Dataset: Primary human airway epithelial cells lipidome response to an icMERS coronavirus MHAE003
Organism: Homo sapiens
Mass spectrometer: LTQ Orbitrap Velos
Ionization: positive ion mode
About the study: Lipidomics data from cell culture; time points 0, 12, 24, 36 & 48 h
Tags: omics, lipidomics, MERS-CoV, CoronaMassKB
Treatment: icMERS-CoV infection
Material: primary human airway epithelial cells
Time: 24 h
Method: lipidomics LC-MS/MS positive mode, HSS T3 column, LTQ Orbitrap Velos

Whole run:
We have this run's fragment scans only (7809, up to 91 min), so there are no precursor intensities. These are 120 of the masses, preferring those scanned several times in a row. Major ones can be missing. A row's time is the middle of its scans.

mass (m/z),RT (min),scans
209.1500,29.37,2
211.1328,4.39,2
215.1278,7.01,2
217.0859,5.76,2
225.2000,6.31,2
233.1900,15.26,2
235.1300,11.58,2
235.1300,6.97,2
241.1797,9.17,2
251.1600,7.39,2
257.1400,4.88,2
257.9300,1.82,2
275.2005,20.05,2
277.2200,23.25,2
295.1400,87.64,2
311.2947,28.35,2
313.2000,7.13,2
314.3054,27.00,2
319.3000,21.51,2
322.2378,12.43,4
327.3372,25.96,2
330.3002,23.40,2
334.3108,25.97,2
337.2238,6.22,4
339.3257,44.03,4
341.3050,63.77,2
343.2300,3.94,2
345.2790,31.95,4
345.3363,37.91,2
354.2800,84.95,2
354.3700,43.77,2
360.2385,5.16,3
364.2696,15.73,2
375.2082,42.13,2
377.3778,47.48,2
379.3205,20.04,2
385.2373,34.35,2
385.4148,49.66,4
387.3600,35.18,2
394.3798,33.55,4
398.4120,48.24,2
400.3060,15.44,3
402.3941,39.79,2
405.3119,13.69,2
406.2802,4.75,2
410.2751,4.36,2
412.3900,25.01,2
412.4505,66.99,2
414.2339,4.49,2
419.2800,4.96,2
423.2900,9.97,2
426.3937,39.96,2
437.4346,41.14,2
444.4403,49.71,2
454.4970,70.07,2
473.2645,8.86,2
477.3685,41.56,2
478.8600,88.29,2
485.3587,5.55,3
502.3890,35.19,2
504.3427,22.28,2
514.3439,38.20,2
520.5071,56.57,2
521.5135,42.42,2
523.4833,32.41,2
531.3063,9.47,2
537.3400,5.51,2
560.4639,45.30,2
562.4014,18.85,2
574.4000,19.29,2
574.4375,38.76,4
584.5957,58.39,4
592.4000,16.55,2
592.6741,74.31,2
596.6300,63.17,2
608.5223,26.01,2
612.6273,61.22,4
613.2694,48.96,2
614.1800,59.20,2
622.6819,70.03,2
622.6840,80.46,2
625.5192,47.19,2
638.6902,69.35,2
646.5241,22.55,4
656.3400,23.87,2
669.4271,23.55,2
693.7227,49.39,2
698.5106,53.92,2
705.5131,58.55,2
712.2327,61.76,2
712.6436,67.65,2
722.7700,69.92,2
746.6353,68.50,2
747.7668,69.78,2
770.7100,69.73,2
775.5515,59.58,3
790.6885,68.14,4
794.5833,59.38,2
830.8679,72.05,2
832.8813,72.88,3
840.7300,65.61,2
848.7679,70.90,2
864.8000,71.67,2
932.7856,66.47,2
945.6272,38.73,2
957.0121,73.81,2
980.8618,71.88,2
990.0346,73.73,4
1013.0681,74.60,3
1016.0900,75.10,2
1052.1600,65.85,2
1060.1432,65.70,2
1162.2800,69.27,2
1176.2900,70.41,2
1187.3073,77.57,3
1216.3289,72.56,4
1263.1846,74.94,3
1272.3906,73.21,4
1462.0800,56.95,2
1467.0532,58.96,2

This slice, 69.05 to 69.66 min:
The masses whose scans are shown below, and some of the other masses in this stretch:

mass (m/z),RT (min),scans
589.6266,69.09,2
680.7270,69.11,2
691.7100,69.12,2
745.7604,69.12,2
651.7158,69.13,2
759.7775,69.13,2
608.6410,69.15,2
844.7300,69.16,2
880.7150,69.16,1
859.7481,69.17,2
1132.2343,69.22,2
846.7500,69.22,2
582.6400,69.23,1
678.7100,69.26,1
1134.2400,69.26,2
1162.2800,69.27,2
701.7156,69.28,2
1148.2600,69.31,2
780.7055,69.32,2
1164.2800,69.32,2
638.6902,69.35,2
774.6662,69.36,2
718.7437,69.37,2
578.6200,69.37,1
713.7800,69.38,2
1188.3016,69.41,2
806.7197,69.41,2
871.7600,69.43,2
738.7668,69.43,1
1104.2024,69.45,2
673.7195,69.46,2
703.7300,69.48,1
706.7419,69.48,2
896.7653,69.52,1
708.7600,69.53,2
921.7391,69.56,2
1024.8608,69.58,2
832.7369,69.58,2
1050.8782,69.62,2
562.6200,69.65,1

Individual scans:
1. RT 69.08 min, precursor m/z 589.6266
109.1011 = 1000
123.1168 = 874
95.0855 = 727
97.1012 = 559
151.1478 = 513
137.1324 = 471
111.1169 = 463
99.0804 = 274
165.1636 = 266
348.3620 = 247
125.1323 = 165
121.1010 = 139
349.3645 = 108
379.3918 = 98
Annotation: Best ion formula, uncertain: C41H81O+. Confidence 0.52.
Peak formulas, by exact mass: 95.0855 C7H11+ | 97.1012 C7H13+ | 99.0804 C6H11O+ | 109.1011 C8H13+ | 111.1169 C8H15+ | 121.1010 C9H13+ | 123.1168 C9H15+ | 125.1323 C9H17+ | 137.1324 C10H17+ | 151.1478 C11H19+ | 165.1636 C12H21+ | 379.3918 C26H51O+

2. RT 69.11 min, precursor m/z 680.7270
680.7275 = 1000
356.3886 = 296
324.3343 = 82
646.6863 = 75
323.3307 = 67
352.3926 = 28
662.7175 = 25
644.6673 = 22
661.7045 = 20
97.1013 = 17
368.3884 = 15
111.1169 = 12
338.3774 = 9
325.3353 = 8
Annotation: Reads as inorganic or metal-containing ion. This scan alone may not settle the call. Confidence 0.78.

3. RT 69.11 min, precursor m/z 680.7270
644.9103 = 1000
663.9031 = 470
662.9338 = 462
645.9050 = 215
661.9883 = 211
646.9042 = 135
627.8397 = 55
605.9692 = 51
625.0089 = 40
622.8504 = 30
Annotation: Reads as inorganic or metal-containing ion. This scan alone may not settle the call. Confidence 0.78.

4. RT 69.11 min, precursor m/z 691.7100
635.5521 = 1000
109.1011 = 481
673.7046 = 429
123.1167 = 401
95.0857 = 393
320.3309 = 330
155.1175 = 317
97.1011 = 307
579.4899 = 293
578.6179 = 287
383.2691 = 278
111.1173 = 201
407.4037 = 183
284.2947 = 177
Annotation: By mass alone: 123.1167 C9H15+, 111.1173 C8H15+, 109.1011 C8H13+, 97.1011 C7H13+, 95.0857 C7H11+.

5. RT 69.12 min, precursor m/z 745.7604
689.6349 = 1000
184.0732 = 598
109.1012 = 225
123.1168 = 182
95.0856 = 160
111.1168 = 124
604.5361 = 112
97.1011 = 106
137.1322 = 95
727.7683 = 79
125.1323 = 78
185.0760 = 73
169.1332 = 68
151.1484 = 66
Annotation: By mass alone: 151.1484 C11H19+, 137.1322 C10H17+, 125.1323 C9H17+, 123.1168 C9H15+, 111.1168 C8H15+, 109.1012 C8H13+, 97.1011 C7H13+, 95.0856 C7H11+.

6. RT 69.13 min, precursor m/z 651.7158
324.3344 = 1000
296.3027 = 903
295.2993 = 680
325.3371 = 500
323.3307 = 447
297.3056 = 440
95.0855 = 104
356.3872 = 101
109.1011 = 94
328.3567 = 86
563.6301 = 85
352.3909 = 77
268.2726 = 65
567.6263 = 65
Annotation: By mass alone: 109.1011 C8H13+, 95.0855 C7H11+.

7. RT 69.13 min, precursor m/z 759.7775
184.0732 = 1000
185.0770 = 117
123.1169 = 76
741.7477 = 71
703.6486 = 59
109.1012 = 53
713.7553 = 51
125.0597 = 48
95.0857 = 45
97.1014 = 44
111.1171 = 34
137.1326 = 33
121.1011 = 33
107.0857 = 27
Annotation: By mass alone: 123.1169 C9H15+, 109.1012 C8H13+.

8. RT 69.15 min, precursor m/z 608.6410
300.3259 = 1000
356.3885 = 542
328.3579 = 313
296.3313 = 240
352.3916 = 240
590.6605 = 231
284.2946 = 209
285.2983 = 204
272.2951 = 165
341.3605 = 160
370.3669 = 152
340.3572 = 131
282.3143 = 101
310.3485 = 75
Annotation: Reads as inorganic or metal-containing ion. This scan alone may not settle the call. Confidence 0.75.

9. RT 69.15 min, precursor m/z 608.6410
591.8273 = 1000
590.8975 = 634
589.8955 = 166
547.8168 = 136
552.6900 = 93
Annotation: Reads as inorganic or metal-containing ion. This scan alone may not settle the call. Confidence 0.66.

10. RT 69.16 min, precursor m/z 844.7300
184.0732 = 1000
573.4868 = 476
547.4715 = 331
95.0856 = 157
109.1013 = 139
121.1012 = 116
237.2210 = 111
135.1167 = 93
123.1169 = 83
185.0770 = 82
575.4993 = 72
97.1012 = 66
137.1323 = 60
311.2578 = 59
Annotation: By mass alone: 137.1323 C10H17+, 135.1167 C10H15+, 123.1169 C9H15+, 121.1012 C9H13+, 109.1013 C8H13+, 97.1012 C7H13+, 95.0856 C7H11+.

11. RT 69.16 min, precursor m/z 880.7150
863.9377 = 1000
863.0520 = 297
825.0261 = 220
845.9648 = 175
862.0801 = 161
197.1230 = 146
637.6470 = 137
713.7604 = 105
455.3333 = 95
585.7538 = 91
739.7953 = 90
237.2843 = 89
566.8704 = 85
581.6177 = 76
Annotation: Best ion formula, uncertain: C52H99NO7P+. Much of the strong signal is not assigned to this ion.

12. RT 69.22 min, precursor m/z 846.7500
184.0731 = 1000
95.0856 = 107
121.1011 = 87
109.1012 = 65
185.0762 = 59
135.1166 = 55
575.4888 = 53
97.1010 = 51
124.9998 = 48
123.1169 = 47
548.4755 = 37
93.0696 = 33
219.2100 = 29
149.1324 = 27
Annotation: By mass alone: 135.1166 C10H15+, 121.1011 C9H13+, 109.1012 C8H13+, 97.1010 C7H13+, 95.0856 C7H11+.

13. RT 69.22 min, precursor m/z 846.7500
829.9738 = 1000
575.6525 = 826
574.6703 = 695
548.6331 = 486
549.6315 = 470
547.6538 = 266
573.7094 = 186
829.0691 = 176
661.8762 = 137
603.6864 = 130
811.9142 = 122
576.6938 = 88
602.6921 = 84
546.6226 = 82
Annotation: The ion is C53H100NO6+. This scan alone may not settle the call.

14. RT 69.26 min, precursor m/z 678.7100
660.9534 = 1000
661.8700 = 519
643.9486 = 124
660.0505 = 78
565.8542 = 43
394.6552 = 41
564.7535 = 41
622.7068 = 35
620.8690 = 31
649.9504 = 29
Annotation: Best ion formula, uncertain: C45H92NO2+. This scan alone may not settle the call.

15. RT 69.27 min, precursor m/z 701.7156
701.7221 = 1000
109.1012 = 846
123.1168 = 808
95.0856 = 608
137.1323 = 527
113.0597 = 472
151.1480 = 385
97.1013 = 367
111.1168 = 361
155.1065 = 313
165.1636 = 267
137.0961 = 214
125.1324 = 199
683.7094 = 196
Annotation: Losses from the precursor: H2O to 683.7094. Ranked ion formulas (unconfirmed): C48H93O2+ 0.77. Assuming C48H93O2+: assigned product ions: 683.7094 C48H91O+, 165.1636 C12H21+, 155.1065 C9H15O2+, 151.1480 C11H19+, 137.1323 C10H17+, 137.0961 C9H13O+, 125.1324 C9H17+, 123.1168 C9H15+, 113.0597 C6H9O2+, 111.1168 C8H15+, 109.1012 C8H13+, 97.1013 C7H13+, 95.0856 C7H11+.

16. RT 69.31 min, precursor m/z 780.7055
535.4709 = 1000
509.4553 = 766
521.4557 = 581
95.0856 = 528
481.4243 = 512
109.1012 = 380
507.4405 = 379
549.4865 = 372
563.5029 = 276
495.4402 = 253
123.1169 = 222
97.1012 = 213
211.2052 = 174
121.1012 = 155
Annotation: triacylglycerol; TG 45:1; C48H90O6; [M+NH4]+. Sum composition; the individual chains are not resolved.
Peak formulas, by exact mass: 95.0856 C7H11+ | 97.1012 C7H13+ | 109.1012 C8H13+ | 121.1012 C9H13+ | 123.1169 C9H15+ | 211.2052 C14H27O+ | 481.4243 C30H57O4+ | 495.4402 C31H59O4+ | 507.4405 C32H59O4+ | 509.4553 C32H61O4+ | 521.4557 C33H61O4+ | 535.4709 C34H63O4+ | 549.4865 C35H65O4+ | 563.5029 C36H67O4+

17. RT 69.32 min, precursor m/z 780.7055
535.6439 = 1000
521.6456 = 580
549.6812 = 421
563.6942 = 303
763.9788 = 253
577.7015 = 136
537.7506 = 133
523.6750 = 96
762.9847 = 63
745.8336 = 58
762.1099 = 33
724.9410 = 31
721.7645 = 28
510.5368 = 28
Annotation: The ion is C48H94NO6+. This scan alone may not settle the call.

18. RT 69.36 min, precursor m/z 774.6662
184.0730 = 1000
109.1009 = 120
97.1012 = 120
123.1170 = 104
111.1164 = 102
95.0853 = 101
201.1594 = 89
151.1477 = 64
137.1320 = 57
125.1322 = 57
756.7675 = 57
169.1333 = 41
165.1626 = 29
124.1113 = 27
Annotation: By mass alone: 151.1477 C11H19+, 137.1320 C10H17+, 125.1322 C9H17+, 123.1170 C9H15+, 111.1164 C8H15+, 109.1009 C8H13+, 97.1012 C7H13+, 95.0853 C7H11+.

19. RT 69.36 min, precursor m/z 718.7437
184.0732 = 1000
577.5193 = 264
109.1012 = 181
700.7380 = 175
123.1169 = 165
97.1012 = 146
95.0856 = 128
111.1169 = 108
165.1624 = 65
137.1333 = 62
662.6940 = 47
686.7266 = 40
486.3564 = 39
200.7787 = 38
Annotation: By mass alone: 137.1333 C10H17+, 123.1169 C9H15+, 111.1169 C8H15+, 109.1012 C8H13+, 97.1012 C7H13+, 95.0856 C7H11+.

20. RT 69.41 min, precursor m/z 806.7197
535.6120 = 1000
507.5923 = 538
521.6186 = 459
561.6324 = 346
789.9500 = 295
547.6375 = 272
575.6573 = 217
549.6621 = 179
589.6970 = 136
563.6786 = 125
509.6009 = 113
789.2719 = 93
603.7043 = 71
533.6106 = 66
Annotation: The ion is C50H96NO6+. This scan alone may not settle the call.

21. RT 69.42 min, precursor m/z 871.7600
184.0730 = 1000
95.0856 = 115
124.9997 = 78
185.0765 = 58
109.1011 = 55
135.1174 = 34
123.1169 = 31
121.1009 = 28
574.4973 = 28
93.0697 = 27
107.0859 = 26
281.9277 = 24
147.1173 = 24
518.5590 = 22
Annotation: [M+H]+ of SM 46:1;O2, C51H103N2O6P (rule-based lipid annotation).
Peak formulas, by exact mass: 95.0856 C7H11+ | 109.1011 C8H13+ | 124.9997 C2H6O4P+ | 184.0730 C5H15NO4P+

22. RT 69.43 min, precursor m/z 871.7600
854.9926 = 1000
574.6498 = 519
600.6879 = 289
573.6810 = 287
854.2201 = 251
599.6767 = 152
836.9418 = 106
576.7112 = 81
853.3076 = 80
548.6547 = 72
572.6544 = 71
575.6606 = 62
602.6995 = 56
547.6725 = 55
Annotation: Best ion formula, uncertain: C51H104N2O6P+. This scan alone may not settle the call.

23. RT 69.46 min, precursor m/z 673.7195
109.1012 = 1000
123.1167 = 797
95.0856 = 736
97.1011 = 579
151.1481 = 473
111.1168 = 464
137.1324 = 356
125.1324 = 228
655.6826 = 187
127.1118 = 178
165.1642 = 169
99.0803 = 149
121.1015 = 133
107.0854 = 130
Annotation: By mass alone: 165.1642 C12H21+, 151.1481 C11H19+, 137.1324 C10H17+, 125.1324 C9H17+, 123.1167 C9H15+, 121.1015 C9H13+, 111.1168 C8H15+, 109.1012 C8H13+, 107.0854 C8H11+, 97.1011 C7H13+, 95.0856 C7H11+. Ranked ion formulas (unconfirmed): C47H93O+ 0.47.

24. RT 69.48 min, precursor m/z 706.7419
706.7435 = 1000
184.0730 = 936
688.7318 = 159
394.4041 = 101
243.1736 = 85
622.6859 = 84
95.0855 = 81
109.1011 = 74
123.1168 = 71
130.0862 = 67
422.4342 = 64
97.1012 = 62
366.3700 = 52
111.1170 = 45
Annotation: Losses from the precursor: H2O to 688.7318. By mass alone: 123.1168 C9H15+, 109.1011 C8H13+, 97.1012 C7H13+, 95.0855 C7H11+.

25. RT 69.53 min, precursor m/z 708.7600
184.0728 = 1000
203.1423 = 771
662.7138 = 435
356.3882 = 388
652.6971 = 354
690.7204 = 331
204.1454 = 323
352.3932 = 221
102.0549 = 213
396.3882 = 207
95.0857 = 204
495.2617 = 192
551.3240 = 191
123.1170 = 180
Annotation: Losses from the precursor: C4H8 to 652.6971. By mass alone: 123.1170 C9H15+, 102.0549 C4H8NO2+, 95.0857 C7H11+.

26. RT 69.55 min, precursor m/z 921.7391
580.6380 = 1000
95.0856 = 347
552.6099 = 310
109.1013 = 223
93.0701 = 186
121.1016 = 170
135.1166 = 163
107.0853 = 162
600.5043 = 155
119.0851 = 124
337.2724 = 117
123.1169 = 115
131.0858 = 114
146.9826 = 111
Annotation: By mass alone: 135.1166 C10H15+, 131.0858 C10H11+, 123.1169 C9H15+, 121.1016 C9H13+, 119.0851 C9H11+, 109.1013 C8H13+, 107.0853 C8H11+, 95.0856 C7H11+, 93.0701 C7H9+.

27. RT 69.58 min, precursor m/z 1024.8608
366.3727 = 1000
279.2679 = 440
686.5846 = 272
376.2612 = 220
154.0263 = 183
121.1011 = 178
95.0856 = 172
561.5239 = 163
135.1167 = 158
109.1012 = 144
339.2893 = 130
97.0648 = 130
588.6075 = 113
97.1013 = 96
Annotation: By mass alone: 135.1167 C10H15+, 121.1011 C9H13+, 109.1012 C8H13+, 97.1013 C7H13+, 95.0856 C7H11+.

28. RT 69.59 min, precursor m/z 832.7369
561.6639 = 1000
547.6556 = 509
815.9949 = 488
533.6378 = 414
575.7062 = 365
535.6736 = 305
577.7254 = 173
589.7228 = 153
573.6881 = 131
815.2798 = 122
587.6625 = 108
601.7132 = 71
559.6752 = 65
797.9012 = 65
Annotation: Best ion formula, uncertain: C52H98NO6+.

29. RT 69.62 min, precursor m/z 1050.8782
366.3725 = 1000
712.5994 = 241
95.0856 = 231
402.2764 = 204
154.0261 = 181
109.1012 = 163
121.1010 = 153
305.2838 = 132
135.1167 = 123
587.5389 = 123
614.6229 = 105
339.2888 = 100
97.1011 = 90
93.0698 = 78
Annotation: By mass alone: 135.1167 C10H15+, 121.1010 C9H13+, 109.1012 C8H13+, 97.1011 C7H13+, 95.0856 C7H11+, 93.0698 C7H9+.

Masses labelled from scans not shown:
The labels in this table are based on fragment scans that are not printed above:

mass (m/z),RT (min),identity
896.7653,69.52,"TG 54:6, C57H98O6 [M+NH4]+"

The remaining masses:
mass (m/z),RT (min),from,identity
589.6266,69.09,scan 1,tentatively C41H81O+
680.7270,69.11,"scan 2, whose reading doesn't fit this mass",unlabelled
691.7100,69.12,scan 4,unlabelled
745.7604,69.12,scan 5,unlabelled
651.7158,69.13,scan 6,unlabelled
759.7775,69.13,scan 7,unlabelled
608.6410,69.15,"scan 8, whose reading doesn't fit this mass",unlabelled
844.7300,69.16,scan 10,unlabelled
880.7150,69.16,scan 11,tentatively C52H99NO7P+ (the spectrum may be mixed)
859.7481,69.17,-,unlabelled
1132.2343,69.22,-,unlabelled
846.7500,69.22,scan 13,probably C53H100NO6+
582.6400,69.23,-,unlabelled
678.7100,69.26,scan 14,tentatively C45H92NO2+
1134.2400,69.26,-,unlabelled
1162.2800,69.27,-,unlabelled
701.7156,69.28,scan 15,unlabelled
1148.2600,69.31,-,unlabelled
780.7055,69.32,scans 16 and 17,"TG 45:1, C48H90O6 [M+NH4]+"
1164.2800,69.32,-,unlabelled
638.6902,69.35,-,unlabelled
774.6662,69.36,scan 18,unlabelled
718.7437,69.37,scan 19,unlabelled
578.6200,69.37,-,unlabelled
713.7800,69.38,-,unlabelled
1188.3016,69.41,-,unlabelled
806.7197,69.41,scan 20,probably C50H96NO6+
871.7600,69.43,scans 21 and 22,"SM 46:1;O2, C51H103N2O6P [M+H]+"
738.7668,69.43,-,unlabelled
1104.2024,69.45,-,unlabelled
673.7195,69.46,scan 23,unlabelled
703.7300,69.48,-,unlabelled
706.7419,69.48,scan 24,unlabelled
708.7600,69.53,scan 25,unlabelled
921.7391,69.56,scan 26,unlabelled
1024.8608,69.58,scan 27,unlabelled
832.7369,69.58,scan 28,tentatively C52H98NO6+
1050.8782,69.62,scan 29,unlabelled
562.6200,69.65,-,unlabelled